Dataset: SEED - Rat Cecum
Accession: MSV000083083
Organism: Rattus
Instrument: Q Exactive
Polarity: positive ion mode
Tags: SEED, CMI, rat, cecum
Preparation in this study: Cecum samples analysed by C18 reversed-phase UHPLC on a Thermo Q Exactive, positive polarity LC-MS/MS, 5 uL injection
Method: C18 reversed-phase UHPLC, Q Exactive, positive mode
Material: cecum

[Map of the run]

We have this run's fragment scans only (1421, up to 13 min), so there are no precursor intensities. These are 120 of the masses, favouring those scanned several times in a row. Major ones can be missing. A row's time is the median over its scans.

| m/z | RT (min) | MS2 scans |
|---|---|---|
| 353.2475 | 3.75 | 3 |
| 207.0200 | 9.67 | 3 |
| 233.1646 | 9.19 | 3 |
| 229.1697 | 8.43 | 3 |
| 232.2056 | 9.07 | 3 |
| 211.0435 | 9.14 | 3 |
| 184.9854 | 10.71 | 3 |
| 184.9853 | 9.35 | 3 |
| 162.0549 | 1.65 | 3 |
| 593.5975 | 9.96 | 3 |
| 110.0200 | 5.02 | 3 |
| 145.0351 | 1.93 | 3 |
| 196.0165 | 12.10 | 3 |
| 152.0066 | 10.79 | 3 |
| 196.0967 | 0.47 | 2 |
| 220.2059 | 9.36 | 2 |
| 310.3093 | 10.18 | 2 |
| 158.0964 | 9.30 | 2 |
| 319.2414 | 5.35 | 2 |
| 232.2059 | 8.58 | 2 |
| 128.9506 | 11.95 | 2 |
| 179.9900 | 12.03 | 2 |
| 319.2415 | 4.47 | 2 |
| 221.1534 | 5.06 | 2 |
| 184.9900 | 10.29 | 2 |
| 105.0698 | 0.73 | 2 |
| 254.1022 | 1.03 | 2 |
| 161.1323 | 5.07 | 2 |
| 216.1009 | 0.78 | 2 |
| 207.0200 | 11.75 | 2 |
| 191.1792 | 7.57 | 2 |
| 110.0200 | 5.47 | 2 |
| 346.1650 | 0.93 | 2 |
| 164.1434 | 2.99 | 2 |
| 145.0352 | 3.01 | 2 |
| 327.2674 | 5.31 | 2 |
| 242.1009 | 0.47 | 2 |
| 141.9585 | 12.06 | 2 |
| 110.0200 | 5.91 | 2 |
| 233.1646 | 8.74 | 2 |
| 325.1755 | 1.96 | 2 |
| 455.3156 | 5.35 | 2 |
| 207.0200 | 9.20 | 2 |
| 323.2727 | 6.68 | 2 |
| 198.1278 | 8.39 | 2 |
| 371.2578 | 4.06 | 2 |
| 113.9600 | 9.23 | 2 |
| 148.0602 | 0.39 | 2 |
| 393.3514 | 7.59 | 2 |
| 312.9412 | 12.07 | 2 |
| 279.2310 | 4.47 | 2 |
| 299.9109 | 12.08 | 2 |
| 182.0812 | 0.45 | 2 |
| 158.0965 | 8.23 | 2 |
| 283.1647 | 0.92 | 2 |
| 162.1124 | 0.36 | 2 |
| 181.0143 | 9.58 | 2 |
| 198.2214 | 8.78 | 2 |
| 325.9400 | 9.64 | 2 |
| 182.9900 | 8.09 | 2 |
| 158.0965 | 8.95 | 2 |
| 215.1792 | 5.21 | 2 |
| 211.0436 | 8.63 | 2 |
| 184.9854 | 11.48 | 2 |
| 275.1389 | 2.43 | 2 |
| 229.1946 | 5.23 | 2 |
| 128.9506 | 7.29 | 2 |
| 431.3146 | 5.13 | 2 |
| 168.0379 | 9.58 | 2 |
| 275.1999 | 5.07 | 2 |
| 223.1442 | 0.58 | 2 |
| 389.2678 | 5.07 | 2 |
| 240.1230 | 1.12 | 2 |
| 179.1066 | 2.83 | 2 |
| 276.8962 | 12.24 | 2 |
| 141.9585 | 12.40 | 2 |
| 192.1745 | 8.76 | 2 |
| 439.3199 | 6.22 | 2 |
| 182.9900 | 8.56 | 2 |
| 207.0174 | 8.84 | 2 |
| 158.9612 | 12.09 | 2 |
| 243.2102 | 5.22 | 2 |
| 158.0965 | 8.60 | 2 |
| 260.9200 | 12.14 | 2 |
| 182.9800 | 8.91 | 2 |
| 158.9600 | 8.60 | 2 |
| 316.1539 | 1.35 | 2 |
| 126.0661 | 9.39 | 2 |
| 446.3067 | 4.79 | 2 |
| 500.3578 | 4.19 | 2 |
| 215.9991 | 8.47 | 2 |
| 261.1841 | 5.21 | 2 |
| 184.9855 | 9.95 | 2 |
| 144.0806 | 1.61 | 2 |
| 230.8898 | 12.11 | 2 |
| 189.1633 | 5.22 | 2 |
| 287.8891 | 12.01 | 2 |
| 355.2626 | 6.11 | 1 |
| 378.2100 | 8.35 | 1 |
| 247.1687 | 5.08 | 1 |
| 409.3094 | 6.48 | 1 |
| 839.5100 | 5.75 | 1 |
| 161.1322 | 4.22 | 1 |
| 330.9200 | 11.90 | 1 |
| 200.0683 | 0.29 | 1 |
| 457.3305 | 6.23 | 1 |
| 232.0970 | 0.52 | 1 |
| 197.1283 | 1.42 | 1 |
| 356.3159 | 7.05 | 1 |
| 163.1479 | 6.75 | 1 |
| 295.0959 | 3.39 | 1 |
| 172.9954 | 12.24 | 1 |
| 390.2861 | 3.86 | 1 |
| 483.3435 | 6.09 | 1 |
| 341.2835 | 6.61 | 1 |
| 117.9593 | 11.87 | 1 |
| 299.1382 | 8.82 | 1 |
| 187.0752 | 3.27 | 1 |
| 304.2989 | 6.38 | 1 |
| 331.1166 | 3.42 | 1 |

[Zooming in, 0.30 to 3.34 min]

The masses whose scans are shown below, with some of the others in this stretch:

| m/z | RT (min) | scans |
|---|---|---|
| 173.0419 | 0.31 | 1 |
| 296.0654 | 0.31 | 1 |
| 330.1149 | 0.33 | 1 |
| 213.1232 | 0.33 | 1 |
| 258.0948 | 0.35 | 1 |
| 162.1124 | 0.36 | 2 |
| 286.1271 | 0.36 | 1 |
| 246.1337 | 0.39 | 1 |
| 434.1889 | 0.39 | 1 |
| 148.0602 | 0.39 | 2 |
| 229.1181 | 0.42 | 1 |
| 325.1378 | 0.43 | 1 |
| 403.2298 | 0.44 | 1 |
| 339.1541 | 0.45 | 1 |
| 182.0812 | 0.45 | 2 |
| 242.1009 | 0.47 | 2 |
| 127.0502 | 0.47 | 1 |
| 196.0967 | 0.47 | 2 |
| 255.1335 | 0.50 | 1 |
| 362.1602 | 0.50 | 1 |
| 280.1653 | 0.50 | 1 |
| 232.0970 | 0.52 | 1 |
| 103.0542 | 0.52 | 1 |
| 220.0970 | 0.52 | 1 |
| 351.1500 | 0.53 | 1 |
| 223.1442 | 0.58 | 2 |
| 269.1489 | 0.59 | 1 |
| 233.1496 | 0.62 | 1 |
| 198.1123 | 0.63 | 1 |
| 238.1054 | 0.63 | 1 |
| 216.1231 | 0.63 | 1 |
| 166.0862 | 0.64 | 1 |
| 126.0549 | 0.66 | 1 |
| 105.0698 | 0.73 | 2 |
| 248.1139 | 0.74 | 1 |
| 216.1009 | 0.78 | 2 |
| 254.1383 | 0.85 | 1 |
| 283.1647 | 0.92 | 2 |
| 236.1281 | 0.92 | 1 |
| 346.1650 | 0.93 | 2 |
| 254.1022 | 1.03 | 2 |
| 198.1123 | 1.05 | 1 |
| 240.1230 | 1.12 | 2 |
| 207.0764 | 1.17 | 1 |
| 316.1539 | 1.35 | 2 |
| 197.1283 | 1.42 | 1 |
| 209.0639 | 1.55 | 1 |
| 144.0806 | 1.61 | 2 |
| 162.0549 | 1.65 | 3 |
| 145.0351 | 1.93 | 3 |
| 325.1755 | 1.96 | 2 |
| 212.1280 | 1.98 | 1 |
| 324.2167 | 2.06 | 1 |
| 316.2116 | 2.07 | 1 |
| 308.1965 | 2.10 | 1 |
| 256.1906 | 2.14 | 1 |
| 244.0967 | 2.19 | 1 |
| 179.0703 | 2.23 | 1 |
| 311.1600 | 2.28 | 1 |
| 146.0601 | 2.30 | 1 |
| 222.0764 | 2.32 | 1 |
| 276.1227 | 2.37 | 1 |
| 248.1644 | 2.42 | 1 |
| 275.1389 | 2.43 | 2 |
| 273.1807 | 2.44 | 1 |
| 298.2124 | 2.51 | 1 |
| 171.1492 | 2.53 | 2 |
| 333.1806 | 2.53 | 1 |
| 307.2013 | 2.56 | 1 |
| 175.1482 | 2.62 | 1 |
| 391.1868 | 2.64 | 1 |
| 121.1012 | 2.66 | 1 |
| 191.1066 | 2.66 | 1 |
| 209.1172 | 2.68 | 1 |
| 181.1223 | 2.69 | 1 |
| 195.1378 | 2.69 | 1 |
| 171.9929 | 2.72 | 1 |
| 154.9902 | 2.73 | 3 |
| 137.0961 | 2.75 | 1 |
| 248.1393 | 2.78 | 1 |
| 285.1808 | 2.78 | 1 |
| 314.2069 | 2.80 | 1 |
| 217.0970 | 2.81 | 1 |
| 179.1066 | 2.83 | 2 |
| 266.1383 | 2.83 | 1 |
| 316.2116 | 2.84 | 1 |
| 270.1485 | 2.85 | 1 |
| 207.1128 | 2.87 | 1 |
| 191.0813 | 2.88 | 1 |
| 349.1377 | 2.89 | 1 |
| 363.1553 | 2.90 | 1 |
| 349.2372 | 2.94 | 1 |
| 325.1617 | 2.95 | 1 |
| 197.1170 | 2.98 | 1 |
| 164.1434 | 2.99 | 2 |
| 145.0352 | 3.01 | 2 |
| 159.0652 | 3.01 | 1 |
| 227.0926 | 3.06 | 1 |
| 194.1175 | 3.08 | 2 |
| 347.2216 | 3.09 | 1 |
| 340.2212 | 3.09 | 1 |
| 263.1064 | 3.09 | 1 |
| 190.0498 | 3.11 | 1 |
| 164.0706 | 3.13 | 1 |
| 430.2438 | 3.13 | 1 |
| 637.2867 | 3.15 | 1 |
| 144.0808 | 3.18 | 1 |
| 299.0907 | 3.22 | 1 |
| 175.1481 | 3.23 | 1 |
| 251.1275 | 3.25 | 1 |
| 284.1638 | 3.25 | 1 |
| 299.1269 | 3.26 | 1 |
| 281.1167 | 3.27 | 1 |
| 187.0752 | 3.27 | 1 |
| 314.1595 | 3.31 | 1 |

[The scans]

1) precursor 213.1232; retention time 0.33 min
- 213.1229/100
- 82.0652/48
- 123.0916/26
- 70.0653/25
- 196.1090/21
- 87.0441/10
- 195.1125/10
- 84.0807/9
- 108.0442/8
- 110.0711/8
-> Best ion formula, uncertain: C10H17N2O3+. (p = 0.78).
Peak assignments:
- m/z 70.0653 C4H8N+ loss of C6H9NO3
- m/z 82.0652 C5H8N+ loss of C5H9NO3
- m/z 84.0807 C5H10N+ loss of C5H7NO3
- m/z 87.0441 C4H7O2+ loss of C6H10N2O
- m/z 108.0442 C6H6NO+ loss of C4H11NO2
- m/z 123.0916 C7H11N2+ loss of C3H6O3
- m/z 195.1125 C10H15N2O2+ loss of H2O
- m/z 213.1229 C10H17N2O3+ precursor

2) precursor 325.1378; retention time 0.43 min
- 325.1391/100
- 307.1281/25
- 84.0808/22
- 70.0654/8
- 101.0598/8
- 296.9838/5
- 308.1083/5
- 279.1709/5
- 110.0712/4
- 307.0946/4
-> Best ion formula, uncertain: C15H21N2O6+. A better scan would help confirm this. (p = 0.70).
Peak assignments:
- m/z 70.0654 C4H8N+
- m/z 84.0808 C5H10N+
- m/z 101.0598 C5H9O2+
- m/z 307.1281 C15H19N2O5+ loss of H2O
- m/z 325.1391 C15H21N2O6+ precursor

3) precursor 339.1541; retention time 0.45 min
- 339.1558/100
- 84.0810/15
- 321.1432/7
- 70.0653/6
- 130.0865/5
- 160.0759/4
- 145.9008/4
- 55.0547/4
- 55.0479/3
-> Best ion formula, uncertain: C16H23N2O6+. (p = 0.73).
Peak assignments:
- m/z 55.0547 C4H7+
- m/z 70.0653 C4H8N+
- m/z 84.0810 C5H10N+
- m/z 130.0865 C6H12NO2+
- m/z 160.0759 C10H10NO+ loss of C6H13NO5
- m/z 321.1432 C16H21N2O5+ loss of H2O
- m/z 339.1558 C16H23N2O6+ precursor
Chance of each structure for C16H22N2O6 [M+H]+:
- Nicotine glucuronide, CN1CCCC1c1ccc[n+](C2OC(C(=O)[O-])C(O)C(O)C2O)c1: 38%
- Desoxyfructo-serotonin, O=C(CNCCc1c[nH]c2ccc(O)cc12)C(O)C(O)C(O)CO: 5%
- other: 57%

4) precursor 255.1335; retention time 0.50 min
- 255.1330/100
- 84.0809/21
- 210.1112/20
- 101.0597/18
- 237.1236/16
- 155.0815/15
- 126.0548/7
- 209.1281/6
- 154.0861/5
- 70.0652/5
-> Ion formula C12H19N2O4+; adduct and structure open. (p = 0.99). Class: Carboxylic acids and derivatives.
Peak assignments:
- m/z 70.0652 C4H8N+ loss of C8H11NO4
- m/z 84.0809 C5H10N+ loss of C7H9NO4
- m/z 101.0597 C5H9O2+ loss of C7H10N2O2
- m/z 126.0548 C6H8NO2+ loss of C6H11NO2
- m/z 154.0861 C8H12NO2+ loss of C4H7NO2
- m/z 155.0815 C7H11N2O2+ loss of C5H8O2
- m/z 209.1281 C11H17N2O2+ loss of CH2O2
- m/z 237.1236 C12H17N2O3+ loss of H2O
- m/z 255.1330 C12H19N2O4+ precursor
Chance of each structure for C12H18N2O4 [M+H]+:
- Pyridosine, Cc1cc(=O)c(O)cn1CCCCC(N)C(=O)O: 17%
- other: 83%

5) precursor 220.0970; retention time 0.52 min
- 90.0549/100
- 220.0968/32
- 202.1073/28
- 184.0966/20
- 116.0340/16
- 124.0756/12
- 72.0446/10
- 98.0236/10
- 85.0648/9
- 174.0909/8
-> Best ion formula, uncertain: C12H14NO3+. (p = 0.71).
Peak assignments:
- m/z 72.0446 C3H6NO+ loss of C9H8O2
- m/z 85.0648 C5H9O+ loss of C7H5NO2
- m/z 90.0549 C3H8NO2+ loss of C9H6O
- m/z 98.0236 C4H4NO2+ loss of C8H10O
- m/z 116.0340 C4H6NO3+ loss of C8H8
- m/z 124.0756 C7H10NO+ loss of C5H4O2
- m/z 174.0909 C11H12NO+ loss of CH2O2
- m/z 220.0968 C12H14NO3+ precursor

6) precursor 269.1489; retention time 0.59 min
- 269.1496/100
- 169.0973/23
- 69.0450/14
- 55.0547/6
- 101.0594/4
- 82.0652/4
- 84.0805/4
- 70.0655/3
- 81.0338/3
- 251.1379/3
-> Best ion formula, uncertain: C13H21N2O4+. This ion alone may not settle the call. (p = 0.88).
Peak assignments:
- m/z 55.0547 C4H7+
- m/z 69.0450 C3H5N2+
- m/z 70.0655 C4H8N+ loss of C9H13NO4
- m/z 81.0338 C5H5O+ loss of C8H16N2O3
- m/z 82.0652 C5H8N+ loss of C8H13NO4
- m/z 84.0805 C5H10N+ loss of C8H11NO4
- m/z 101.0594 C5H9O2+ loss of C8H12N2O2
- m/z 169.0973 C8H13N2O2+ loss of C5H8O2
- m/z 251.1379 C13H19N2O3+ loss of H2O
- m/z 269.1496 C13H21N2O4+ precursor

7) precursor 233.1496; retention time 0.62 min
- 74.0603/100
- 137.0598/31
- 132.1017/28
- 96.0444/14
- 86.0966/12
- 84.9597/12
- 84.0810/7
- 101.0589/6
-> C10H21N2O4+; most likely C10H20N2O4 as [M+H]+. No structure assigned. (p = 0.99). Class: Carboxylic acids and derivatives.
Peak assignments:
- m/z 74.0603 C3H8NO+ loss of C7H13NO3
- m/z 84.0810 C5H10N+ loss of C5H11NO4
- m/z 86.0966 C5H12N+ loss of C5H9NO4
- m/z 96.0444 C5H6NO+
- m/z 101.0589 C5H9O2+ loss of C5H12N2O2
- m/z 132.1017 C6H14NO2+ loss of C4H7NO2
- m/z 137.0598 C8H9O2+

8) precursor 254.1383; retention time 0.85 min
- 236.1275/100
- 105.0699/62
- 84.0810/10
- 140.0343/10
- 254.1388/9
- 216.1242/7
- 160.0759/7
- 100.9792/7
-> C13H20NO4+; most likely C13H19NO4 as [M+H]+. No structure assigned. (p = 0.95). Class: Benzene and substituted derivatives.
Peak assignments:
- m/z 84.0810 C5H10N+ loss of C8H10O4
- m/z 105.0699 C8H9+ loss of C5H11NO4
- m/z 140.0343 C6H6NO3+ loss of C7H14O
- m/z 160.0759 C10H10NO+
- m/z 236.1275 C13H18NO3+ loss of H2O
- m/z 254.1388 C13H20NO4+ precursor

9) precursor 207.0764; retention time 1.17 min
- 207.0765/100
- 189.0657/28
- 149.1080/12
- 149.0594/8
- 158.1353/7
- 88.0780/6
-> C10H11N2O3+; most likely C10H10N2O3 as [M+H]+. No structure assigned. (p = 0.78).
Peak assignments:
- m/z 149.0594 C9H9O2+ loss of CH2N2O
- m/z 189.0657 C10H9N2O2+ loss of H2O
- m/z 207.0765 C10H11N2O3+ precursor

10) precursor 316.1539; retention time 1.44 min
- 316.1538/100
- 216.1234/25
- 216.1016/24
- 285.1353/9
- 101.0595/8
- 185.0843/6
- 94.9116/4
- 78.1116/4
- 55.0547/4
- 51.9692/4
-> Ion formula C18H22NO4+; adduct and structure open. (p = 0.98).
Peak assignments:
- m/z 55.0547 C4H7+
- m/z 101.0595 C5H9O2+
- m/z 185.0843 C12H11NO+•
- m/z 216.1016 C13H14NO2+ loss of C5H8O2
- m/z 216.1234 C10H18NO4+ loss of C8H4
- m/z 285.1353 C17H19NO3+•
- m/z 316.1538 C18H22NO4+ precursor

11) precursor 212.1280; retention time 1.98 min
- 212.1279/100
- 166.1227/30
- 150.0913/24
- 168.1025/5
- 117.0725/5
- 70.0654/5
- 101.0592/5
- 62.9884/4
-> Ion formula C11H18NO3+; adduct and structure open. (p = 0.98).
Peak assignments:
- m/z 70.0654 C4H8N+ loss of C7H10O3
- m/z 101.0592 C5H9O2+ loss of C6H9NO
- m/z 150.0913 C9H12NO+ loss of C2H6O2
- m/z 166.1227 C10H16NO+ loss of CH2O2
- m/z 168.1025 C9H14NO2+ loss of C2H4O
- m/z 212.1279 C11H18NO3+ precursor

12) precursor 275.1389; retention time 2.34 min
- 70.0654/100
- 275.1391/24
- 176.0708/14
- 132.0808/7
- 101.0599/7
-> C15H19N2O3+; most likely C15H18N2O3 as [M+H]+. No structure assigned. (p = 0.88).
Peak assignments:
- m/z 70.0654 C4H8N+
- m/z 101.0599 C5H9O2+ loss of C10H10N2O
- m/z 132.0808 C9H10N+ loss of C6H9NO3
- m/z 176.0708 C10H10NO2+ loss of C5H9NO
- m/z 275.1391 C15H19N2O3+ precursor
Chance of each structure for C15H18N2O3 [M+H]+:
- O=C(O)C1Cc2ccccc2CN1C(=O)C1CCCN1: 18%
- O=C(O)C1Cc2ccccc2C(C(=O)C2CCCN2)N1 (in silico): 7%
- other: 75%

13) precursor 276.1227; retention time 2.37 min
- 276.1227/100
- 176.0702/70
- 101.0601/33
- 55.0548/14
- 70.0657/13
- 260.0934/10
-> Ion formula C15H18NO4+; adduct and structure open. (p = 0.99).
Peak assignments:
- m/z 55.0548 C4H7+
- m/z 70.0657 C4H8N+
- m/z 101.0601 C5H9O2+ loss of C10H9NO2
- m/z 176.0702 C10H10NO2+ loss of C5H8O2
- m/z 276.1227 C15H18NO4+ precursor

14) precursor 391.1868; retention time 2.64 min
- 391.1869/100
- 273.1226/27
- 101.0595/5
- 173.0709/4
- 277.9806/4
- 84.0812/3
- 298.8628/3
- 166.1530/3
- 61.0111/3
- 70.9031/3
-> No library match. Formula: undetermined. Low-mass fragments fit 101.0595 C5H9O2+, 84.0812 C5H10N+.

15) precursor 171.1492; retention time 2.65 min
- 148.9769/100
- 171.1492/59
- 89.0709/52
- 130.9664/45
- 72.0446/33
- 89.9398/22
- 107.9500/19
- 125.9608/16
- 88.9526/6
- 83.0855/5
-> Best ion formula, uncertain: C9H19N2O+. Much of the strong signal is not assigned to this ion.

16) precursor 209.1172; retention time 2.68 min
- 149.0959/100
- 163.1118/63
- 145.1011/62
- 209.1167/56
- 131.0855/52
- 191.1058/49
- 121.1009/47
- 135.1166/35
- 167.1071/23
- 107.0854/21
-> Tentatively 12-hydroxyjasmonic acid, O=C(O)CC1CCC(=O)C1CC=CCCO or a related isomer (C12H18O4, [M+H-H2O]+). (p = 0.62).
Peak assignments:
- m/z 107.0854 C8H11+ loss of C4H6O3
- m/z 121.1009 C9H13+ loss of C3H4O3
- m/z 131.0855 C10H11+ loss of C2H6O3
- m/z 135.1166 C10H15+ loss of C2H2O3
- m/z 145.1011 C11H13+ loss of CH2O2 + H2O
- m/z 149.0959 C10H13O+ loss of C2H4O2
- m/z 163.1118 C11H15O+ loss of CH2O2
- m/z 167.1071 C10H15O2+ loss of C2H2O
- m/z 191.1058 C12H15O2+ loss of H2O
- m/z 209.1167 C12H17O3+ precursor
Chance of each structure for C12H18O4 [M+H-H2O]+:
- 12-hydroxyjasmonic acid, O=C(O)CC1CCC(=O)C1CC=CCCO: 22%
- 4'-hydroxyjasmonic acid, CC(O)C=CCC1C(=O)CCC1CC(=O)O: 6%
- other: 72%

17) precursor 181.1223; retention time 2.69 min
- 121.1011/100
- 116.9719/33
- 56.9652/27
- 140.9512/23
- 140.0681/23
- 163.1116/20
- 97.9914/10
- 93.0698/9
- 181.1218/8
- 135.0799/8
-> C11H17O2+; most likely C11H16O2 as [M+H]+. No structure assigned. (p = 0.79).
Peak assignments:
- m/z 93.0698 C7H9+ loss of C4H8O2
- m/z 121.1011 C9H13+ loss of C2H4O2
- m/z 135.0799 C9H11O+ loss of C2H6O
- m/z 163.1116 C11H15O+ loss of H2O
- m/z 181.1218 C11H17O2+ precursor
Chance of each structure for C11H16O2 [M+H]+:
- Dihydroactinidiolide, CC1(C)CCCC2(C)OC(=O)C=C12: 29%
- 5,6,7a-trimethyl-3,3a,4,7-tetrahydro-1-benzofuran-2-one, CC1=C(C)CC2(C)OC(=O)CC2C1: 8%
- O=C1CC2CCCC3CCCC32O1: 5%
- 6,6,8-trimethyl-2-oxabicyclo[3.3.1]non-7-en-3-one, CC1=CC(C)(C)C2CC(=O)OC1C2: 4%
- 7-oxatricyclo[4.3.3.01,6]dodecan-8-one, O=C1CC23CCCCC2(CCC3)O1: 3%
- other: 51%

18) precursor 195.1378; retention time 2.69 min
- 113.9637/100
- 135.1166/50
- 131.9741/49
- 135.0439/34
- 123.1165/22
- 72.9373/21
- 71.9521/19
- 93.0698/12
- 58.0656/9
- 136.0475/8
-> C12H19O2+; most likely C12H18O2 as [M+H]+. No structure assigned. Much of the strong signal is not assigned to this ion.

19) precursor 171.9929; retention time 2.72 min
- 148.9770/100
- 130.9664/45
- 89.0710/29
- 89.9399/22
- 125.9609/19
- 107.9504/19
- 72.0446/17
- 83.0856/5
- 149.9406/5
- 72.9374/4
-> Likely inorganic or metal-containing ion. (p = 0.80)

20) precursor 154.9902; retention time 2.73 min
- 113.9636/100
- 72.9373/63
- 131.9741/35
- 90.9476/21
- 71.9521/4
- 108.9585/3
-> Likely inorganic or metal-containing ion. (p = 0.80)

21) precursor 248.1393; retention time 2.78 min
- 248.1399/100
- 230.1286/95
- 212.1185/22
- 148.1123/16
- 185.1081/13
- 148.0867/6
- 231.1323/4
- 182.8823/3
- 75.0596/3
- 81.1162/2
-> C13H18N3O2+; most likely C13H17N3O2 as [M+H]+. No structure assigned. (p = 0.73).
Peak assignments:
- m/z 148.0867 C8H10N3+ loss of C5H8O2
- m/z 148.1123 C10H14N+ loss of C3H4N2O2
- m/z 185.1081 C12H13N2+ loss of CH5NO2
- m/z 212.1185 C13H14N3+ loss of 2 H2O
- m/z 230.1286 C13H16N3O+ loss of H2O
- m/z 248.1399 C13H18N3O2+ precursor
Chance of each structure for C13H17N3O2 [M+H]+:
- OC12ONC(c3ccccn3)C1N1CCC2CC1: 6%
- 5-[(3-cyano-4,6-dimethyl-2-pyridinyl)amino]pentanoic acid, Cc1cc(C)c(C#N)c(NCCCCC(=O)O)n1: 4%
- other: 90%

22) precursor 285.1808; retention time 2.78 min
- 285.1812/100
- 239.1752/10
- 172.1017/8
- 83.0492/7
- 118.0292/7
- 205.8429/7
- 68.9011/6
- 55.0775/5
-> Best ion formula, uncertain: C14H25N2O4+. A better scan would help confirm this.

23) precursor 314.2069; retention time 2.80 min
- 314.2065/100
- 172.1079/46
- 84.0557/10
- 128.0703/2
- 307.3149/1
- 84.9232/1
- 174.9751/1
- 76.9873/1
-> C15H28N3O4+; most likely C15H27N3O4 as [M+H]+. No structure assigned. (p = 0.73).
Peak assignments:
- m/z 84.0557 C3H6N3+
- m/z 172.1079 C7H14N3O2+ loss of C8H14O2
- m/z 314.2065 C15H28N3O4+ precursor
Chance of each structure for C15H27N3O4 [M+H]+:
- CC(C)=CCCC(C(=O)O)C1CN(CC(O)CCO)C(=N)N1: 45%
- CC(C)CC1CC(C(=O)O)C2CN(CC(O)CCO)C(=N)N12 (in silico): 3%
- other: 52%

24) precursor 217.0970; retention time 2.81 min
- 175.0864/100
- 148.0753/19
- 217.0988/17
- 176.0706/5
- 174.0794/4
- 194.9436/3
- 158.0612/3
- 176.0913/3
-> Best ion formula, uncertain: C12H13N2O2+. This ion alone may not settle the call. (p = 0.85).
Peak assignments:
- m/z 148.0753 C9H10NO+ loss of C3H3NO
- m/z 175.0864 C10H11N2O+ loss of C2H2O
- m/z 176.0706 C10H10NO2+ loss of C2H3N
- m/z 217.0988 C12H13N2O2+ precursor

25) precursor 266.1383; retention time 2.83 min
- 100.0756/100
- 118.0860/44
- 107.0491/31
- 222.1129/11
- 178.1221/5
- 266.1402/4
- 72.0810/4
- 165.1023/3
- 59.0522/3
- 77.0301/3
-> Ion formula C14H20NO4+; adduct and structure open. (p = 1.00).
Peak assignments:
- m/z 72.0810 C4H10N+ loss of C10H10O4
- m/z 100.0756 C5H10NO+ loss of C9H10O3
- m/z 107.0491 C7H7O+ loss of C7H13NO3
- m/z 118.0860 C5H12NO2+ loss of C9H8O2
- m/z 178.1221 C11H16NO+ loss of C3H4O3
- m/z 222.1129 C12H16NO3+ loss of C2H4O
- m/z 266.1402 C14H20NO4+ precursor

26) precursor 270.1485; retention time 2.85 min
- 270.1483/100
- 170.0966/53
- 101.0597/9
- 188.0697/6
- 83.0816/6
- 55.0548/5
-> C17H20NO2+; most likely C17H20NO2 as [M]+. No structure assigned. (p = 0.79).
Peak assignments:
- m/z 55.0548 C4H7+
- m/z 101.0597 C5H9O2+ loss of C12H11N
- m/z 170.0966 C12H12N+ loss of C5H8O2
- m/z 188.0697 C11H10NO2+ loss of C6H10
- m/z 270.1483 C17H20NO2+ precursor
Chance of each structure for C17H20NO2 [M]+:
- O=C(O)CCCC[n+]1ccc(Cc2ccccc2)cc1 (in silico): 9%
- O=C(O)CCCC[n+]1cccc(Cc2ccccc2)c1 (in silico): 8%
- other: 83%

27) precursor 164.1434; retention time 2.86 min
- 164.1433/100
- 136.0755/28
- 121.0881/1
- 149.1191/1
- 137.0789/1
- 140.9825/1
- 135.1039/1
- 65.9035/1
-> Best ion formula, uncertain: C11H18N+. A better scan would help confirm this.

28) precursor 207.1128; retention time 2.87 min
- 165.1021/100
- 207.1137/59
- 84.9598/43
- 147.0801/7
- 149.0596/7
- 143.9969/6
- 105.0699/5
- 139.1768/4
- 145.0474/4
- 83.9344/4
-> C11H15N2O2+; most likely C11H14N2O2 as [M+H]+. No structure assigned. (p = 0.71).
Peak assignments:
- m/z 105.0699 C8H9+ loss of C3H6N2O2
- m/z 147.0801 C10H11O+ loss of CH4N2O
- m/z 149.0596 C9H9O2+ loss of C2H6N2
- m/z 165.1021 C9H13N2O+ loss of C2H2O
- m/z 207.1137 C11H15N2O2+ precursor

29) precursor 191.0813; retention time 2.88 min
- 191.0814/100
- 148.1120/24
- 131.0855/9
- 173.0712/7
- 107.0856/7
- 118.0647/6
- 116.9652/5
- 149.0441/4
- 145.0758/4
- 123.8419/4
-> Best ion formula, uncertain: C10H11N2O2+.

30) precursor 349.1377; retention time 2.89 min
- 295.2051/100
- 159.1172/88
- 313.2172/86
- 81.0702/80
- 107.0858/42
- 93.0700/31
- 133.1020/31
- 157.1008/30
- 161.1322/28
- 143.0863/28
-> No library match. Formula: undetermined. Low-mass fragments fit 161.1322 C12H17+, 157.1008 C12H13+, 107.0858 C8H11+, 93.0700 C7H9+, 81.0702 C6H9+.

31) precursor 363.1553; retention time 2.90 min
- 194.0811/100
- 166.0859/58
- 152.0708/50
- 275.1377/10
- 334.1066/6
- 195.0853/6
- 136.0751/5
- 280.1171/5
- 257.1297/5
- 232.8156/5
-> Best ion formula, uncertain: C18H23N2O6+. (p = 0.50).
Peak assignments:
- m/z 136.0751 C8H10NO+
- m/z 152.0708 C8H10NO2+
- m/z 166.0859 C9H12NO2+ loss of C9H11NO4
- m/z 194.0811 C10H12NO3+ loss of C8H11NO3
- m/z 280.1171 C14H18NO5+ loss of C4H5NO

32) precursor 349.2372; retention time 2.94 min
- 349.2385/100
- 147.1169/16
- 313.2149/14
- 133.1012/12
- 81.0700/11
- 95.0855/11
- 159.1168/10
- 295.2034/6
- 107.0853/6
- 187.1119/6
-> Tentatively Alfadolone, CC12CC(=O)C3C(CCC4CC(O)CCC43C)C1CCC2C(=O)CO or a related isomer (C21H32O4, [M+H]+). (p = 0.66).
Peak assignments:
- m/z 81.0700 C6H9+
- m/z 95.0855 C7H11+
- m/z 107.0853 C8H11+
- m/z 133.1012 C10H13+
- m/z 147.1169 C11H15+
- m/z 159.1168 C12H15+ loss of C9H18O4
- m/z 187.1119 C13H15O+ loss of C8H18O3
- m/z 313.2149 C21H29O2+ loss of 2 H2O
- m/z 349.2385 C21H33O4+ precursor
Chance of each structure for C21H32O4 [M+H]+:
- Alfadolone, CC12CC(=O)C3C(CCC4CC(O)CCC43C)C1CCC2C(=O)CO: 45%
- CC(=O)C1(O)CCC2C3CCC4CC(O)CCC4(C)C3C(=O)CC21C: 20%
- CC(=O)C1CCC2C3CCC4CC(O)C(O)CC4(C)C3C(=O)CC12C: 7%
- other: 28%

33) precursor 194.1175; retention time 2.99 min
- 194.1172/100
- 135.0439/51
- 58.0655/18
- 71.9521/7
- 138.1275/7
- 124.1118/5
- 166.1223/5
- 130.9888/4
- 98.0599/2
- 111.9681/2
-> C11H16NO2+; most likely C11H16NO2 as [M]+. No structure assigned. (p = 0.78).
Peak assignments:
- m/z 58.0655 C3H8N+ loss of C8H8O2
- m/z 98.0599 C5H8NO+ loss of C6H8O
- m/z 124.1118 C8H14N+ loss of C3H2O2
- m/z 135.0439 C8H7O2+ loss of C3H9N
- m/z 138.1275 C9H16N+ loss of C2O2
- m/z 166.1223 C10H16NO+ loss of CO
- m/z 194.1172 C11H16NO2+ precursor
Chance of each structure for C11H16NO2 [M]+:
- (4-carboxyphenyl)methyl-trimethylazanium, C[N+](C)(C)Cc1ccc(C(=O)O)cc1: 48%
- (3-carboxyphenyl)methyl-trimethylazanium, C[N+](C)(C)Cc1cccc(C(=O)O)c1: 3%
- other: 49%

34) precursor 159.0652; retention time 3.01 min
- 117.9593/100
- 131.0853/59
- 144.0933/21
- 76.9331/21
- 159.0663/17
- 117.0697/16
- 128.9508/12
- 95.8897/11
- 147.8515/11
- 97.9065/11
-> Best ion formula, uncertain: C7H11O4+. A better scan would help confirm this.

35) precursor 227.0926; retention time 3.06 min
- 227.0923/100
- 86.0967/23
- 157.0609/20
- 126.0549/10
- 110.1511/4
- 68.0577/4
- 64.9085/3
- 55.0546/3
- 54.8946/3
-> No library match. Formula: undetermined. Low-mass fragments fit 55.0546 C4H7+.

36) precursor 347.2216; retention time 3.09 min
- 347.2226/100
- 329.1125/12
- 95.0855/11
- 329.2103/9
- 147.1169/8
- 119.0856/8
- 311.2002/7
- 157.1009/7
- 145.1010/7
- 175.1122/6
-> Ion formula C21H31O4+; adduct and structure open. (p = 0.97).
Peak assignments:
- m/z 95.0855 C7H11+
- m/z 119.0856 C9H11+
- m/z 145.1010 C11H13+
- m/z 147.1169 C11H15+
- m/z 157.1009 C12H13+ loss of C9H18O4
- m/z 175.1122 C12H15O+ loss of C9H16O3
- m/z 311.2002 C21H27O2+ loss of 2 H2O
- m/z 329.2103 C21H29O3+ loss of H2O
- m/z 347.2226 C21H31O4+ precursor
Chance of each structure for C21H30O4 [M+H]+:
- 21-hydroxy-5beta-pregnane-3,11,20-trione, CC12CC(=O)C3C(CCC4CC(=O)CCC43C)C1CCC2C(=O)CO: 34%
- CC12CCC(O)CC1=CCC1C2CCC2(C)C3C4COC12OC3CO4: 11%
- CC12OCC3OC4(O1)C1CC=C5CC(O)CCC5(C)C1CCC4(C)C32: 6%
- CC(=O)C1=CCC2C3CC(=O)C4(O)CC(O)CCC4(C)C3CCC12C: 5%
- CC12CC(=O)C3C(CCC4CC5OC5CC43C)C1CCC2C(=O)CO: 5%
- other: 39%

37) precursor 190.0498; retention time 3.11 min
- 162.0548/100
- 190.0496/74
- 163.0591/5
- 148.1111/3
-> C10H8NO3+; most likely C10H7NO3 as [M+H]+. No structure assigned. (p = 0.89).
Peak assignments:
- m/z 162.0548 C9H8NO2+ loss of CO
- m/z 190.0496 C10H8NO3+ precursor
Chance of each structure for C10H7NO3 [M+H]+:
- Kynurenic acid, O=C(O)c1cc(=O)c2ccccc2[nH]1: 41%
- (8-hydroxyquinolin-2-yl) formate, O=COc1ccc2cccc(O)c2n1: 4%
- other: 55%

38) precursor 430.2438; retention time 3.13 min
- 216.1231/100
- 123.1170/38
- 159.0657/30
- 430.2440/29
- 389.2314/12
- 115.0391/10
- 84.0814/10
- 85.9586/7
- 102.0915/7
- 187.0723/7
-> [M+H]+ of C21H35NO8, probably COC(=O)CCC(=O)OCCN1C(C)(C)CC(OC(=O)CCC(=O)OC)CC1(C)C. (p = 0.76).
Peak assignments:
- m/z 84.0814 C5H10N+ tetrahydropyridinium (piperidine type)
- m/z 102.0915 C5H12NO+
- m/z 115.0391 C5H7O3+ (piece *C(=O)CCC(=O)OC)
- m/z 123.1170 C9H15+
- m/z 159.0657 C7H11O4+ (piece *CCOC(=O)CCC(=O)OC)
- m/z 216.1231 C10H18NO4+
- m/z 430.2440 C21H36NO8+ precursor
Chance of each structure for C21H35NO8 [M+H]+:
- COC(=O)CCC(=O)OCCN1C(C)(C)CC(OC(=O)CCC(=O)OC)CC1(C)C: 76%
- other: 24%

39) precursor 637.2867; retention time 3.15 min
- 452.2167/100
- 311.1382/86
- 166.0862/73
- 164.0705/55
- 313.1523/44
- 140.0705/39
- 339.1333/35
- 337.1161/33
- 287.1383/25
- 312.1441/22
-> Best ion formula, uncertain: C33H41N4O9+. A better scan would help confirm this. (p = 0.71).
Peak assignments:
- m/z 140.0705 C7H10NO2+
- m/z 164.0705 C9H10NO2+
- m/z 166.0862 C9H12NO2+
- m/z 287.1383 C16H19N2O3+
- m/z 311.1382 C18H19N2O3+
- m/z 313.1523 C15H23NO6+•
- m/z 337.1161 C16H19NO7+•
- m/z 339.1333 C19H19N2O4+
- m/z 452.2167 C25H30N3O5+ loss of C8H11NO4

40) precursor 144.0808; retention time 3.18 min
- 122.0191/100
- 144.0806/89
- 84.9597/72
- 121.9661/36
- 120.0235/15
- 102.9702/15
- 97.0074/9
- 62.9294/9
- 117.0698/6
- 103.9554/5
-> Best ion formula, uncertain: C10H10N+. This ion alone may not settle the call. Much of the strong signal is not assigned to this ion.

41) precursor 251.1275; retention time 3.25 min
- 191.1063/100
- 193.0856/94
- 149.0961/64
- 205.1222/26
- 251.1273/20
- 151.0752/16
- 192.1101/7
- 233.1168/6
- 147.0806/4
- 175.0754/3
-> C14H19O4+; most likely C14H18O4 as [M+H]+. No structure assigned. (p = 0.95).
Peak assignments:
- m/z 149.0961 C10H13O+ loss of C4H6O3
- m/z 151.0752 C9H11O2+ loss of C5H8O2
- m/z 191.1063 C12H15O2+ loss of C2H4O2
- m/z 193.0856 C11H13O3+ loss of C3H6O
- m/z 205.1222 C13H17O2+ loss of CH2O2
- m/z 233.1168 C14H17O3+ loss of H2O
- m/z 251.1273 C14H19O4+ precursor

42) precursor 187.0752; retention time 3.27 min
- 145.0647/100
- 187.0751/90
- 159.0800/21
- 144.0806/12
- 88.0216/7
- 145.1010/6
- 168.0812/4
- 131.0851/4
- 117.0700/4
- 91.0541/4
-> Ion formula C12H11O2+; adduct and structure open. (p = 0.99).
Peak assignments:
- m/z 131.0851 C10H11+ loss of C2O2
- m/z 145.0647 C10H9O+ loss of C2H2O
- m/z 159.0800 C11H11O+ loss of CO
- m/z 187.0751 C12H11O2+ precursor

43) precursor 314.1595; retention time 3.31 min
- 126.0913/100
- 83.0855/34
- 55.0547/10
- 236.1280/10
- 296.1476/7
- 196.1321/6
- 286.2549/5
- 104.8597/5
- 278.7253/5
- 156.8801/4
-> Ion formula C15H24NO6+; adduct and structure open. (p = 0.97). Class: Carboxylic acids and derivatives.
Peak assignments:
- m/z 55.0547 C4H7+
- m/z 83.0855 C6H11+
- m/z 126.0913 C7H12NO+ loss of C8H12O5
- m/z 196.1321 C11H18NO2+ loss of C4H6O4
- m/z 236.1280 C13H18NO3+ loss of C2H6O3

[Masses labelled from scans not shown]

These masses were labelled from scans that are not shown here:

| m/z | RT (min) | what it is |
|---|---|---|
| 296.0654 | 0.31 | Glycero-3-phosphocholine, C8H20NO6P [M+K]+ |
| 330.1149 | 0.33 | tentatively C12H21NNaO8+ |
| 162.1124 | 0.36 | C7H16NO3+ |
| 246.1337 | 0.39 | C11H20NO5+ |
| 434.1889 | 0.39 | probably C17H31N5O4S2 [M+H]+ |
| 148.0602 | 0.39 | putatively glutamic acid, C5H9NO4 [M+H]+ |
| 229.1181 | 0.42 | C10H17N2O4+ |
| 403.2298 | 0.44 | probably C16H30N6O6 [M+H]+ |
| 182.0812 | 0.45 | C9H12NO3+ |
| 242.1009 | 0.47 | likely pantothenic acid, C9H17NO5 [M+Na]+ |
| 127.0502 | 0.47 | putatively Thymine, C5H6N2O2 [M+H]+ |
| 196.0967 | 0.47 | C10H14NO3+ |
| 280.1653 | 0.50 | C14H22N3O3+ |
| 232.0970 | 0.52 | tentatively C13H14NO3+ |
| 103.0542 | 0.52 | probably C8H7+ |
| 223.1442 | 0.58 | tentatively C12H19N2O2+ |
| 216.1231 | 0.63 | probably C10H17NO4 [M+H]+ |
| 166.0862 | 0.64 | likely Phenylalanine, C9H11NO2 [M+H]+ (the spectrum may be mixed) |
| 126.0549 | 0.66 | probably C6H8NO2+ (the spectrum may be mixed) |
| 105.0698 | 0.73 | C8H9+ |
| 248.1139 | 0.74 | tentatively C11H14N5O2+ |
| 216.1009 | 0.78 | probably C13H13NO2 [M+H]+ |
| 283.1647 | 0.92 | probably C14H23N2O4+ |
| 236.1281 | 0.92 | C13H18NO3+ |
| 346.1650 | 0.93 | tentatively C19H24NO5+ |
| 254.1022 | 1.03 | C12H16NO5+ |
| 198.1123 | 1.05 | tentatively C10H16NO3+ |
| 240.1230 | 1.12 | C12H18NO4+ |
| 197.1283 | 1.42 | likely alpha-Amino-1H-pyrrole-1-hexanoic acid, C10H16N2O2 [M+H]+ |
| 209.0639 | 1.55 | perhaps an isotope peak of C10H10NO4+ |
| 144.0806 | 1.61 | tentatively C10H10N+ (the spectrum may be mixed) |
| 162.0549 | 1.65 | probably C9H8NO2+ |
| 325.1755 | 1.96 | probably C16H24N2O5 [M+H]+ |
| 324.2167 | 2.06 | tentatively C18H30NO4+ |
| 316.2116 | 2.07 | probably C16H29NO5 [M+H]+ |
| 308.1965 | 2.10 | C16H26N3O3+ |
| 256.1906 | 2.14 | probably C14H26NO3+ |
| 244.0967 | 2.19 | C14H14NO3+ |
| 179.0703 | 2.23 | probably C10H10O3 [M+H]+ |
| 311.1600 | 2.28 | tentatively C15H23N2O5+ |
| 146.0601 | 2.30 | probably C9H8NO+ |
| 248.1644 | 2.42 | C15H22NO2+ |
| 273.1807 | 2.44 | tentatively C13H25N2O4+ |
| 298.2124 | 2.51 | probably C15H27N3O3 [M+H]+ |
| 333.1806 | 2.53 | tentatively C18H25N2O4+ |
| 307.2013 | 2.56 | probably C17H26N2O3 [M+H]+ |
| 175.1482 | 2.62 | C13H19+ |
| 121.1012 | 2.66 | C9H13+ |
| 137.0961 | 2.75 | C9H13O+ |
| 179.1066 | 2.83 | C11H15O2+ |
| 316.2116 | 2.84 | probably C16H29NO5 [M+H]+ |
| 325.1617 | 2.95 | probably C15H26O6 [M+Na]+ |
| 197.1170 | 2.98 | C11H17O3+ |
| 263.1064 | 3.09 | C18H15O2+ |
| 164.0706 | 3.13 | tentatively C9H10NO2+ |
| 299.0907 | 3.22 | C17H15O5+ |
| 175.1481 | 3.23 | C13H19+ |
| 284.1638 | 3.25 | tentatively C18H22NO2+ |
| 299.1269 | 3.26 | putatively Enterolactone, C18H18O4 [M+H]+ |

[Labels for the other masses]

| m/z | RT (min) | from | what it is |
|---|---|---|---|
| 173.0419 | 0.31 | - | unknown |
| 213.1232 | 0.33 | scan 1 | tentatively C10H17N2O3+ |
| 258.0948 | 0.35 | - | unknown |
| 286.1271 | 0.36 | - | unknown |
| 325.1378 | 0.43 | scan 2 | tentatively C15H21N2O6+ |
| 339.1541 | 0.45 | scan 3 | tentatively C16H23N2O6+ |
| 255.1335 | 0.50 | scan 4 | C12H19N2O4+ |
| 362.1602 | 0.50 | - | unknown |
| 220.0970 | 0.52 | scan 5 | tentatively C12H14NO3+ |
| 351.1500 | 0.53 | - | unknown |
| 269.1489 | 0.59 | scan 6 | tentatively C13H21N2O4+ |
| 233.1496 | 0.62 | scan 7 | probably C10H20N2O4 [M+H]+ |
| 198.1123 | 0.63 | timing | probably [M+H-H2O]+ of the molecule that gives 216.1231 (C10H17NO4) |
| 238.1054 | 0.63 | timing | probably [M+Na]+ of the molecule that gives 216.1231 (C10H17NO4) |
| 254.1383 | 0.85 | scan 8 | probably C13H19NO4 [M+H]+ |
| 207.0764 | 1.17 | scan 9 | probably C10H10N2O3 [M+H]+ |
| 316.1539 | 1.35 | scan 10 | C18H22NO4+ |
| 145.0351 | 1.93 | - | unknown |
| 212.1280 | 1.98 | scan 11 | C11H18NO3+ |
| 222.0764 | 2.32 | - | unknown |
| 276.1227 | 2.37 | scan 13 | C15H18NO4+ |
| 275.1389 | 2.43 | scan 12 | probably C15H18N2O3 [M+H]+ |
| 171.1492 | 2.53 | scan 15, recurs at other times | tentatively C9H19N2O+ (the spectrum may be mixed) (perhaps background, or a peak's tail) |
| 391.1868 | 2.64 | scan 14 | unknown |
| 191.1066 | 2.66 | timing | probably [M+H-2H2O]+ of the molecule that gives 209.1172 (tentatively 12-hydroxyjasmonic acid or an isomer) |
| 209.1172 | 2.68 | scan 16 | tentatively 12-hydroxyjasmonic acid or an isomer, C12H18O4 [M+H-H2O]+ |
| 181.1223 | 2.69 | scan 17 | probably C11H16O2 [M+H]+ |
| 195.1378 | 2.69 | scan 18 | probably C12H18O2 [M+H]+ (the spectrum may be mixed) |
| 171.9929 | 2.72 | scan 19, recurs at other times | probably an inorganic or metal-containing ion (perhaps background, or a peak's tail) |
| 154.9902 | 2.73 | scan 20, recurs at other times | probably an inorganic or metal-containing ion (perhaps background, or a peak's tail) |
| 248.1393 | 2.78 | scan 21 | probably C13H17N3O2 [M+H]+ |
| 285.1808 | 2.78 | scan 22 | tentatively C14H25N2O4+ |
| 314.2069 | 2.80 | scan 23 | probably C15H27N3O4 [M+H]+ |
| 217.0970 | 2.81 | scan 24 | tentatively C12H13N2O2+ |
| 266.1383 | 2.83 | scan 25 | C14H20NO4+ |
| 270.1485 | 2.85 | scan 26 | probably C17H20NO2 [M]+ |
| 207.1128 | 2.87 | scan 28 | probably C11H14N2O2 [M+H]+ |
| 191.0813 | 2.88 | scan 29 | tentatively C10H11N2O2+ |
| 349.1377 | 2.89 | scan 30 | unknown |
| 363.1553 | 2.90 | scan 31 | tentatively C18H23N2O6+ |
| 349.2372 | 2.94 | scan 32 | tentatively Alfadolone or an isomer, C21H32O4 [M+H]+ |
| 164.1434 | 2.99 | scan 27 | tentatively C11H18N+ |
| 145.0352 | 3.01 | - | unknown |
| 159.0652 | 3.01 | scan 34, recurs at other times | tentatively C7H11O4+ (perhaps background, or a peak's tail) |
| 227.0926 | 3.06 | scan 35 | unknown |
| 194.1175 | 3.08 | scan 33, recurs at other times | probably C11H16NO2 [M]+ (perhaps background, or a peak's tail) |
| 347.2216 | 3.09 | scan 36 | C21H31O4+ |
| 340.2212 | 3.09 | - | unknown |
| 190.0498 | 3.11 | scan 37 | probably C10H7NO3 [M+H]+ |
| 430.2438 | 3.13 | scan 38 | likely COC(=O)CCC(=O)OCCN1C(C)(C)CC(OC(=O)CCC(=O)OC)CC1(C)C, C21H35NO8 [M+H]+, usually a lab contaminant |
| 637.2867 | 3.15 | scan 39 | tentatively C33H41N4O9+ |
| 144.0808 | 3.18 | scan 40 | tentatively C10H10N+ (the spectrum may be mixed) |
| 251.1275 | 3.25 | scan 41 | probably C14H18O4 [M+H]+ |
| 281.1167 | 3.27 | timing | probably [M+H-H2O]+ of the molecule that gives 299.1269 (putatively Enterolactone) |
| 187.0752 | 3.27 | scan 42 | C12H11O2+ |
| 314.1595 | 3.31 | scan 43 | C15H24NO6+ |

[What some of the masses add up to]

- At 0.63 min, 3 masses probably come from one molecule, C10H17NO4: 216.1231 [M+H]+, 238.1054 [M+Na]+ and 198.1123 [M+H-H2O]+.
- At 2.68 min, 2 masses probably come from one molecule, tentatively 12-hydroxyjasmonic acid or an isomer (C12H18O4): 209.1172 [M+H-H2O]+ and 191.1066 [M+H-2H2O]+.
- At 3.26 min, 2 masses probably come from one molecule, putatively Enterolactone (C18H18O4): 299.1269 [M+H]+ and 281.1167 [M+H-H2O]+.